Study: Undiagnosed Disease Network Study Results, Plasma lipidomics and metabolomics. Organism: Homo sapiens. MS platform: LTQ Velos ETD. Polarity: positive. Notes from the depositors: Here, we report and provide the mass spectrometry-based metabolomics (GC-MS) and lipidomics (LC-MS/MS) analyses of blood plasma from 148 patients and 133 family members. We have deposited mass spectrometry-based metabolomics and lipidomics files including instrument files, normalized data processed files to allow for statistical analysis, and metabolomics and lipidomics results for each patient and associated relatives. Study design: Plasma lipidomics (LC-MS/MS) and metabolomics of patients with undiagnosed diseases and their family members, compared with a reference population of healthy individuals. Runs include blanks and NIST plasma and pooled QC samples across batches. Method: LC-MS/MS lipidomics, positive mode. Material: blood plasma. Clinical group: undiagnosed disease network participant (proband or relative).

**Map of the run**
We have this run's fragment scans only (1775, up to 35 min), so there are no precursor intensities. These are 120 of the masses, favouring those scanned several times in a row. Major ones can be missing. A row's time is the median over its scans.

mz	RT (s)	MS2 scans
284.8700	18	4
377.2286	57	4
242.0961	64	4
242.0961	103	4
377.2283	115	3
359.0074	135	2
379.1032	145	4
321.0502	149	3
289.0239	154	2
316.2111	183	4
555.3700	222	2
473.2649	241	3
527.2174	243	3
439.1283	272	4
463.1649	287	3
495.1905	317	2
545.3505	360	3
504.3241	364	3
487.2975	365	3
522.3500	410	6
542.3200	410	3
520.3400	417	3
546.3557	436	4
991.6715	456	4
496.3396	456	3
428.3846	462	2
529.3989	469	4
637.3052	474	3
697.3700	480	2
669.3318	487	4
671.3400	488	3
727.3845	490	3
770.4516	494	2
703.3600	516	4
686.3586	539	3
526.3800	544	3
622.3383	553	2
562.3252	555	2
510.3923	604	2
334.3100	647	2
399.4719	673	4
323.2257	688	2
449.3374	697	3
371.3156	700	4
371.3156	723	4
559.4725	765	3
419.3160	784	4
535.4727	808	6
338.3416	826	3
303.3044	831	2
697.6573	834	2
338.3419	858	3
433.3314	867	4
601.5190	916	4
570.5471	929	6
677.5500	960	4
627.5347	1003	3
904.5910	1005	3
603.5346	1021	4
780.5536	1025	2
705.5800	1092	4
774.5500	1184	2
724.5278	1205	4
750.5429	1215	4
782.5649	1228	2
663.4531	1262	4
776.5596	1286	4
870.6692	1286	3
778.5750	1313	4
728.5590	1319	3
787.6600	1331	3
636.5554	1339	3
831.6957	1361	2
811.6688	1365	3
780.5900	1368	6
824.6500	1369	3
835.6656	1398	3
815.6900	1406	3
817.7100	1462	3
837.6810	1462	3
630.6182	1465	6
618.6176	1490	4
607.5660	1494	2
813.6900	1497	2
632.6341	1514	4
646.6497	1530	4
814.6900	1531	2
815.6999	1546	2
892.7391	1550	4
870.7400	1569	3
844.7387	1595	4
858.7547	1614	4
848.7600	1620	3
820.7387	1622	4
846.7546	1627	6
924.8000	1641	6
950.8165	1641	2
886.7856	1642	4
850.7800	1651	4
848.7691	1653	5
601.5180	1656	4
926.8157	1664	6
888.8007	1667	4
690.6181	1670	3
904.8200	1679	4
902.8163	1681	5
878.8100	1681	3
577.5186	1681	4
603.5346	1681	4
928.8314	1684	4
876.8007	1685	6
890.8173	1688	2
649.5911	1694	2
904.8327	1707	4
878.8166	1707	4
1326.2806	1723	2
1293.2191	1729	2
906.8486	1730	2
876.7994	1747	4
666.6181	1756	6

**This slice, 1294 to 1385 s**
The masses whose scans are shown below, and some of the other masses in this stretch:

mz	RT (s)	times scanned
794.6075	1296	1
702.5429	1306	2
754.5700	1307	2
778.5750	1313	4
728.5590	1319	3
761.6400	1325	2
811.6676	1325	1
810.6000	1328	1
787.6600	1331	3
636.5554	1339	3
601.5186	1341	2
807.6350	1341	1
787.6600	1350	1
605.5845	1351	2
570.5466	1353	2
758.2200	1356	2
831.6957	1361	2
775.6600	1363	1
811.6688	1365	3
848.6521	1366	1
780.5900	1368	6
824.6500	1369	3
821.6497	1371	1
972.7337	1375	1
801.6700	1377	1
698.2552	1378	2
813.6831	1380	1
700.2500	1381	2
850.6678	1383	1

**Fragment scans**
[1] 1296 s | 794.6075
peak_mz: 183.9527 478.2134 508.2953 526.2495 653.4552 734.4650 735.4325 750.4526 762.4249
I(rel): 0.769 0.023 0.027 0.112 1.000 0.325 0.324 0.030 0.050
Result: Tentative composition C46H85NO7P+. A better scan would help confirm this. Much of the strong signal is not assigned to this ion.

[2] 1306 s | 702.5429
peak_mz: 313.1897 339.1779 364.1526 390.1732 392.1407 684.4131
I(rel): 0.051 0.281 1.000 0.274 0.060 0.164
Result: Tentative composition C39H77NO7P+. (p = 0.79). Likely class: Glycerophospholipids. A better scan would help confirm this.
Assigned peaks: 364.1526 C15H27NO7P+

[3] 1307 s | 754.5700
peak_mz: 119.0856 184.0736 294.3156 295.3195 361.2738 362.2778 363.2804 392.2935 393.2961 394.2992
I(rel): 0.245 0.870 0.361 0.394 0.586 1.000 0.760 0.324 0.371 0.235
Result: Fragments with one fitting formula: 119.0856 C9H11+. No formula scored well. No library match.

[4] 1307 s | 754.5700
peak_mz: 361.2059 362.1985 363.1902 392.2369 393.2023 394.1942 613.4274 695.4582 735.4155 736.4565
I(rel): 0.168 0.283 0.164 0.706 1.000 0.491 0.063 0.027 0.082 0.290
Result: Candidate ion formulas, none certain: C41H82NNaO7P+, score 0.44. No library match.

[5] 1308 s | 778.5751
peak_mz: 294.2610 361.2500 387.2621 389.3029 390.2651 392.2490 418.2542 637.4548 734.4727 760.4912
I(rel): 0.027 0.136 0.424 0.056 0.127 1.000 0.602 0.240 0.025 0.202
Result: A weak lead: PE 40:4, C45H82NO8P, [M+H-H2O]+.

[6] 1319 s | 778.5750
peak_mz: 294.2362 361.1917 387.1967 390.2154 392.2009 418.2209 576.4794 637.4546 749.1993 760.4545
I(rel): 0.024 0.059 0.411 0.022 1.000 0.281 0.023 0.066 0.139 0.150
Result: Composition C45H81NO7P+; not identified further. A better scan would help confirm this.

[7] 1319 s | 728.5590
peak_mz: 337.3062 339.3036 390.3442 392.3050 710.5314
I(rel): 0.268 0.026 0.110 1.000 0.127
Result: Tentative composition C41H79NO7P+. A better scan would help confirm this. (p = 0.84)

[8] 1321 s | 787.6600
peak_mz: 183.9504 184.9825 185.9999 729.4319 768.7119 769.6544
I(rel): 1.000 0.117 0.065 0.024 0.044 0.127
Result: Tentative composition C45H90N2O6P+. The selected precursor is its M+2 isotope peak.

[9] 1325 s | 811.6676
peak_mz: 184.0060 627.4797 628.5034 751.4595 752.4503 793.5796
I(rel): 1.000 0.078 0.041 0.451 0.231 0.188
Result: Tentative composition C47H92N2O6P+. A better scan would help confirm this.

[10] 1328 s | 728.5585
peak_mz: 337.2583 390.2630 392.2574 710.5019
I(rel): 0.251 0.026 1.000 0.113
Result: Probably PE 36:1, C41H80NO8P, as [M+H-H2O]+. A better scan would help confirm this. (p = 0.76)

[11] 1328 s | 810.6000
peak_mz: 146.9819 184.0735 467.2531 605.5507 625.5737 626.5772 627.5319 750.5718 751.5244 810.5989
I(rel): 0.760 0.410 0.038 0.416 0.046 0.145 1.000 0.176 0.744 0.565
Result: Tentative composition C44H86NNaO8P+. A better scan would help confirm this. (p = 0.80).
Assigned peaks: 146.9819 C2H5NaO4P+; 627.5319 C39H72NaO4+; 751.5244 C41H77NaO8P+; 810.5989 C44H86NNaO8P+ (precursor)

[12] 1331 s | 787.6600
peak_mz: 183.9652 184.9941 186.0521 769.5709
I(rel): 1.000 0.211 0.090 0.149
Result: Tentative composition C45H90N2O6P+. The selected precursor is its M+2 isotope peak.

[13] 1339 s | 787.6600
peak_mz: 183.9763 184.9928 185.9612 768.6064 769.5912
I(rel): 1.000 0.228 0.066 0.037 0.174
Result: Tentative composition C45H90N2O6P+. The selected precursor is its M+2 isotope peak.

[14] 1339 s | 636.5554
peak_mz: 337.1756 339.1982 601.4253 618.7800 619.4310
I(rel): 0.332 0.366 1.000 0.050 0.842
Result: Composition C39H74NO5+; not identified further. A better scan would help confirm this. Much of the strong signal is not assigned to this ion.

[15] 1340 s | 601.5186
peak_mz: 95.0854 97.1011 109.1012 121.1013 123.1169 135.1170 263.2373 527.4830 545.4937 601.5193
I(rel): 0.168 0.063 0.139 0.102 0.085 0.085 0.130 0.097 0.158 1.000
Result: Tentative composition C39H69O4+. (p = 0.85).
Assigned peaks: 95.0854 C7H11+; 97.1011 C7H13+; 109.1012 C8H13+; 121.1013 C9H13+; 123.1169 C9H15+; 135.1170 C10H15+; 263.2373 C18H31O+; 527.4830 C36H63O2+; 545.4937 C36H65O3+; 601.5193 C39H69O4+ (precursor)

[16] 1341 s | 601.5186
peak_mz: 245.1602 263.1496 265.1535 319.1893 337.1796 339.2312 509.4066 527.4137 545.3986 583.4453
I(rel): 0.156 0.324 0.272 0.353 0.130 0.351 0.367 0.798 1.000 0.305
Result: Tentative composition C39H69O4+. A better scan would help confirm this. Much of the strong signal is not assigned to this ion.

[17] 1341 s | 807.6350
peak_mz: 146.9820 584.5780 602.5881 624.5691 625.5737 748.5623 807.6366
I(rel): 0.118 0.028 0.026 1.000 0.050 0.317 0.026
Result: A weak lead: SM 40:2;O2, C45H89N2O6P, [M+Na]+. (p = 0.51).
Assigned peaks: 146.9820 C2H5NaO4P+; 748.5623 C42H80NNaO6P+; 807.6366 C45H89N2NaO6P+ (precursor)

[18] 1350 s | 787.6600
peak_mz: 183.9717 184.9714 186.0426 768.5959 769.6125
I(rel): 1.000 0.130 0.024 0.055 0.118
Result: Tentative composition C45H90N2O6P+. The selected precursor is its M+2 isotope peak.

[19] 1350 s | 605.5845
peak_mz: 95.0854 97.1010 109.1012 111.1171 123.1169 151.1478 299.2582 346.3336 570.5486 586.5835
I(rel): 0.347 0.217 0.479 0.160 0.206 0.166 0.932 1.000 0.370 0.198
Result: Mass differences fit H2O + NH3 to 570.5486. Fragments with one fitting formula: 151.1478 C11H19+, 123.1169 C9H15+, 111.1171 C8H15+, 109.1012 C8H13+, 97.1010 C7H13+, 95.0854 C7H11+. No formula scored well. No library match.

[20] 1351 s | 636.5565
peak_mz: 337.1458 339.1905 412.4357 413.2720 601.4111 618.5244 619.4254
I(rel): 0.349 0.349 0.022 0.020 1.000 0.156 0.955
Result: Tentative composition C39H74NO5+. A better scan would help confirm this. Much of the strong signal is not assigned to this ion.

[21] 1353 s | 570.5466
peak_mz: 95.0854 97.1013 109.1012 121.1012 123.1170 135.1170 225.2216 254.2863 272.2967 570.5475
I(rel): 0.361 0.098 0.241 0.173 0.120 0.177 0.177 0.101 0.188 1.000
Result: Fragments with one fitting formula: 135.1170 C10H15+, 123.1170 C9H15+, 121.1012 C9H13+, 109.1012 C8H13+, 97.1013 C7H13+, 95.0854 C7H11+. No formula scored well. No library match.

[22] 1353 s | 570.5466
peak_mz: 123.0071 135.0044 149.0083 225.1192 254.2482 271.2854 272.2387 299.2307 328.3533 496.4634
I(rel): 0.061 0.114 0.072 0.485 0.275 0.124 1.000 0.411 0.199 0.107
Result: Tentative composition C35H72NO4+.

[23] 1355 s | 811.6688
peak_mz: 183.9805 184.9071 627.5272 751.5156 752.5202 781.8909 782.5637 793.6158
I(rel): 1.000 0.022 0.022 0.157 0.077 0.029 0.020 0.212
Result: Ion C47H92N2O6P+, likely [M+H]+ of C47H91N2O6P; structure open. (p = 0.77) Likely class: Sphingolipids. A better scan would help confirm this.

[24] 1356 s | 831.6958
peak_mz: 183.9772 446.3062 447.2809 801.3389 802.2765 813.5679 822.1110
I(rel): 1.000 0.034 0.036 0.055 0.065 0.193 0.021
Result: Ion C47H96N2O7P+, likely [M+H]+ of C47H95N2O7P; structure open. A better scan would help confirm this. (p = 0.73)

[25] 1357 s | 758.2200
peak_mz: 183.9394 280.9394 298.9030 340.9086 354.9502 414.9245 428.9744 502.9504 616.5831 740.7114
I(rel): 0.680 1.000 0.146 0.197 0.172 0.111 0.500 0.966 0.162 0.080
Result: Reads as siloxane background ion. A better scan would help confirm this. (p = 0.93)

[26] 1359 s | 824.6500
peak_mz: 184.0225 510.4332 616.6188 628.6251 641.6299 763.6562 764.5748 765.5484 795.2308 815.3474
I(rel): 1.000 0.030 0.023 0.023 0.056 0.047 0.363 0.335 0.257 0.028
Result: Tentative composition C48H91NO7P+. A better scan would help confirm this.

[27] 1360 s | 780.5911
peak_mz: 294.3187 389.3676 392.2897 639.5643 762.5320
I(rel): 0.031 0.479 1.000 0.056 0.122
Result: Tentative composition C45H83NO7P+. A better scan would help confirm this.

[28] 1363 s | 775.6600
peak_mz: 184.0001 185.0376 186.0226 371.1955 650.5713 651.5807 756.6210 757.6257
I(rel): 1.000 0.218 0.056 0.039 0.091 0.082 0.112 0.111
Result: A weak lead: PE-Cer 42:1;O2, C44H89N2O6P, [M+H]+. The selected precursor is its M+2 isotope peak. (p = 0.54)

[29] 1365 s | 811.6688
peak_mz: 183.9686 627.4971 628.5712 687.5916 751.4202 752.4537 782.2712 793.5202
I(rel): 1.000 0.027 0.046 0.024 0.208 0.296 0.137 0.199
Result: Tentative composition C47H92N2O6P+. A better scan would help confirm this.

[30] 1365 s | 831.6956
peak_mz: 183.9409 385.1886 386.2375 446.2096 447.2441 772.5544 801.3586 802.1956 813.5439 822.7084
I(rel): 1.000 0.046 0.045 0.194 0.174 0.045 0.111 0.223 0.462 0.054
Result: Tentative composition C47H96N2O7P+. A better scan would help confirm this. Much of the strong signal is not assigned to this ion.

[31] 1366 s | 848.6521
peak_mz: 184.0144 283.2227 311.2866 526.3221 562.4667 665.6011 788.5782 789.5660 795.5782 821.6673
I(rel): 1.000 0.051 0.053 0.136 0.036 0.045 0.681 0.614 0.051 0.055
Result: Tentative composition C50H91NO7P+. A better scan would help confirm this.

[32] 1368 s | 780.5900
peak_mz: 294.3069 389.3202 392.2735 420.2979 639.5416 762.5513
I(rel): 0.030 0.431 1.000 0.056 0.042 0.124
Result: Tentative composition C45H83NO7P+. A better scan would help confirm this.

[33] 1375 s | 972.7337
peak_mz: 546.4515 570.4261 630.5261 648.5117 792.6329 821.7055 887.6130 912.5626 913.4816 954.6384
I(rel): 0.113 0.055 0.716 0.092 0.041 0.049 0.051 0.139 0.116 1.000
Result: Composition C54H102NO13+; not identified further. A better scan would help confirm this.

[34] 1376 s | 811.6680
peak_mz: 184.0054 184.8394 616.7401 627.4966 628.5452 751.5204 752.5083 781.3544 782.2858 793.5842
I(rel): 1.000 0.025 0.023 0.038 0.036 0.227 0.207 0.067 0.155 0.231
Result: Tentative composition C47H92N2O6P+. A better scan would help confirm this. Much of the strong signal is not assigned to this ion.

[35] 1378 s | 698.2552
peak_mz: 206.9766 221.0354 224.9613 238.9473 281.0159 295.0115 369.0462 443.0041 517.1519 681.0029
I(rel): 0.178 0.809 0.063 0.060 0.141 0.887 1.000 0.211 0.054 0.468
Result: Reads as siloxane background ion. A better scan would help confirm this. (p = 0.93)

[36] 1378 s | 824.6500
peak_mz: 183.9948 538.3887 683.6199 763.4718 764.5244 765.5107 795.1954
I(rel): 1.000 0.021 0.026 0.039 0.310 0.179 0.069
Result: Ion C48H91NO7P+, likely [M+H]+ of C48H90NO7P; structure open. A better scan would help confirm this. (p = 0.75)

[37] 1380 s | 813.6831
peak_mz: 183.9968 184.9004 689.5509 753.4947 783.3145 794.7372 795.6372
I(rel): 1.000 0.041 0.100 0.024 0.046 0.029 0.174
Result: Tentative composition C47H94N2O6P+. A better scan would help confirm this. Much of the strong signal is not assigned to this ion.

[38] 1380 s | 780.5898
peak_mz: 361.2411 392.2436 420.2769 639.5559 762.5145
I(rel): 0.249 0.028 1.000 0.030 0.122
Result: Composition C45H83NO7P+; not identified further. A better scan would help confirm this.

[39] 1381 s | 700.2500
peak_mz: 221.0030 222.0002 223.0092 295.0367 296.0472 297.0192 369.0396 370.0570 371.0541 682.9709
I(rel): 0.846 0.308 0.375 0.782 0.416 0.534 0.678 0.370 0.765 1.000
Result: Reads as siloxane background ion. A better scan would help confirm this. (p = 0.93)

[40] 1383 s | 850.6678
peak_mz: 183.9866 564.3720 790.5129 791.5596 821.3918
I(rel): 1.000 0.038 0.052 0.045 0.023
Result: Composition C50H93NO7P+; not identified further. A better scan would help confirm this.

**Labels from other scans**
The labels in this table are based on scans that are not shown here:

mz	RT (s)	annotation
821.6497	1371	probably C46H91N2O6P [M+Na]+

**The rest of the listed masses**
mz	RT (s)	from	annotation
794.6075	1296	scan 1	tentatively C46H85NO7P+ (the spectrum may be mixed)
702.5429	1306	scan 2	tentatively C39H77NO7P+
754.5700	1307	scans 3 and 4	no label
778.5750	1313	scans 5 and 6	tentatively PE 40:4, C45H82NO8P [M+H-H2O]+
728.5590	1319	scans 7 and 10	likely PE 36:1, C41H80NO8P [M+H-H2O]+
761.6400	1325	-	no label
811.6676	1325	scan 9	tentatively C47H92N2O6P+
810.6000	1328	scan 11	tentatively C44H86NNaO8P+
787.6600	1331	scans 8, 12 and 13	perhaps an isotope peak of C45H90N2O6P+
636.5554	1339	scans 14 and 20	probably C39H74NO5+ (the spectrum may be mixed)
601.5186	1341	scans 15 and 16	tentatively C39H69O4+
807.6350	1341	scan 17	tentatively SM 40:2;O2, C45H89N2O6P [M+Na]+
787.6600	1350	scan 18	perhaps an isotope peak of C45H90N2O6P+
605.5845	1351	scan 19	no label
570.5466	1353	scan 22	tentatively C35H72NO4+
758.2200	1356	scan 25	probably a siloxane background ion
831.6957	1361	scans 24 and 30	probably C47H95N2O7P [M+H]+
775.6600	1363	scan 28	perhaps an isotope peak of C44H90N2O6P+
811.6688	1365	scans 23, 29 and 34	probably C47H91N2O6P [M+H]+
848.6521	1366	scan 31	tentatively C50H91NO7P+
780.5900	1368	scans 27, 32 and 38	tentatively C45H83NO7P+
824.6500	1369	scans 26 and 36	probably C48H90NO7P [M+H]+
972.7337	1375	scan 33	probably C54H102NO13+
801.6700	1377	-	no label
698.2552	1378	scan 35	probably a siloxane background ion
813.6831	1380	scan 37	tentatively C47H94N2O6P+ (the spectrum may be mixed)
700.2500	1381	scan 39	probably a siloxane background ion
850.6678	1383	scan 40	probably C50H93NO7P+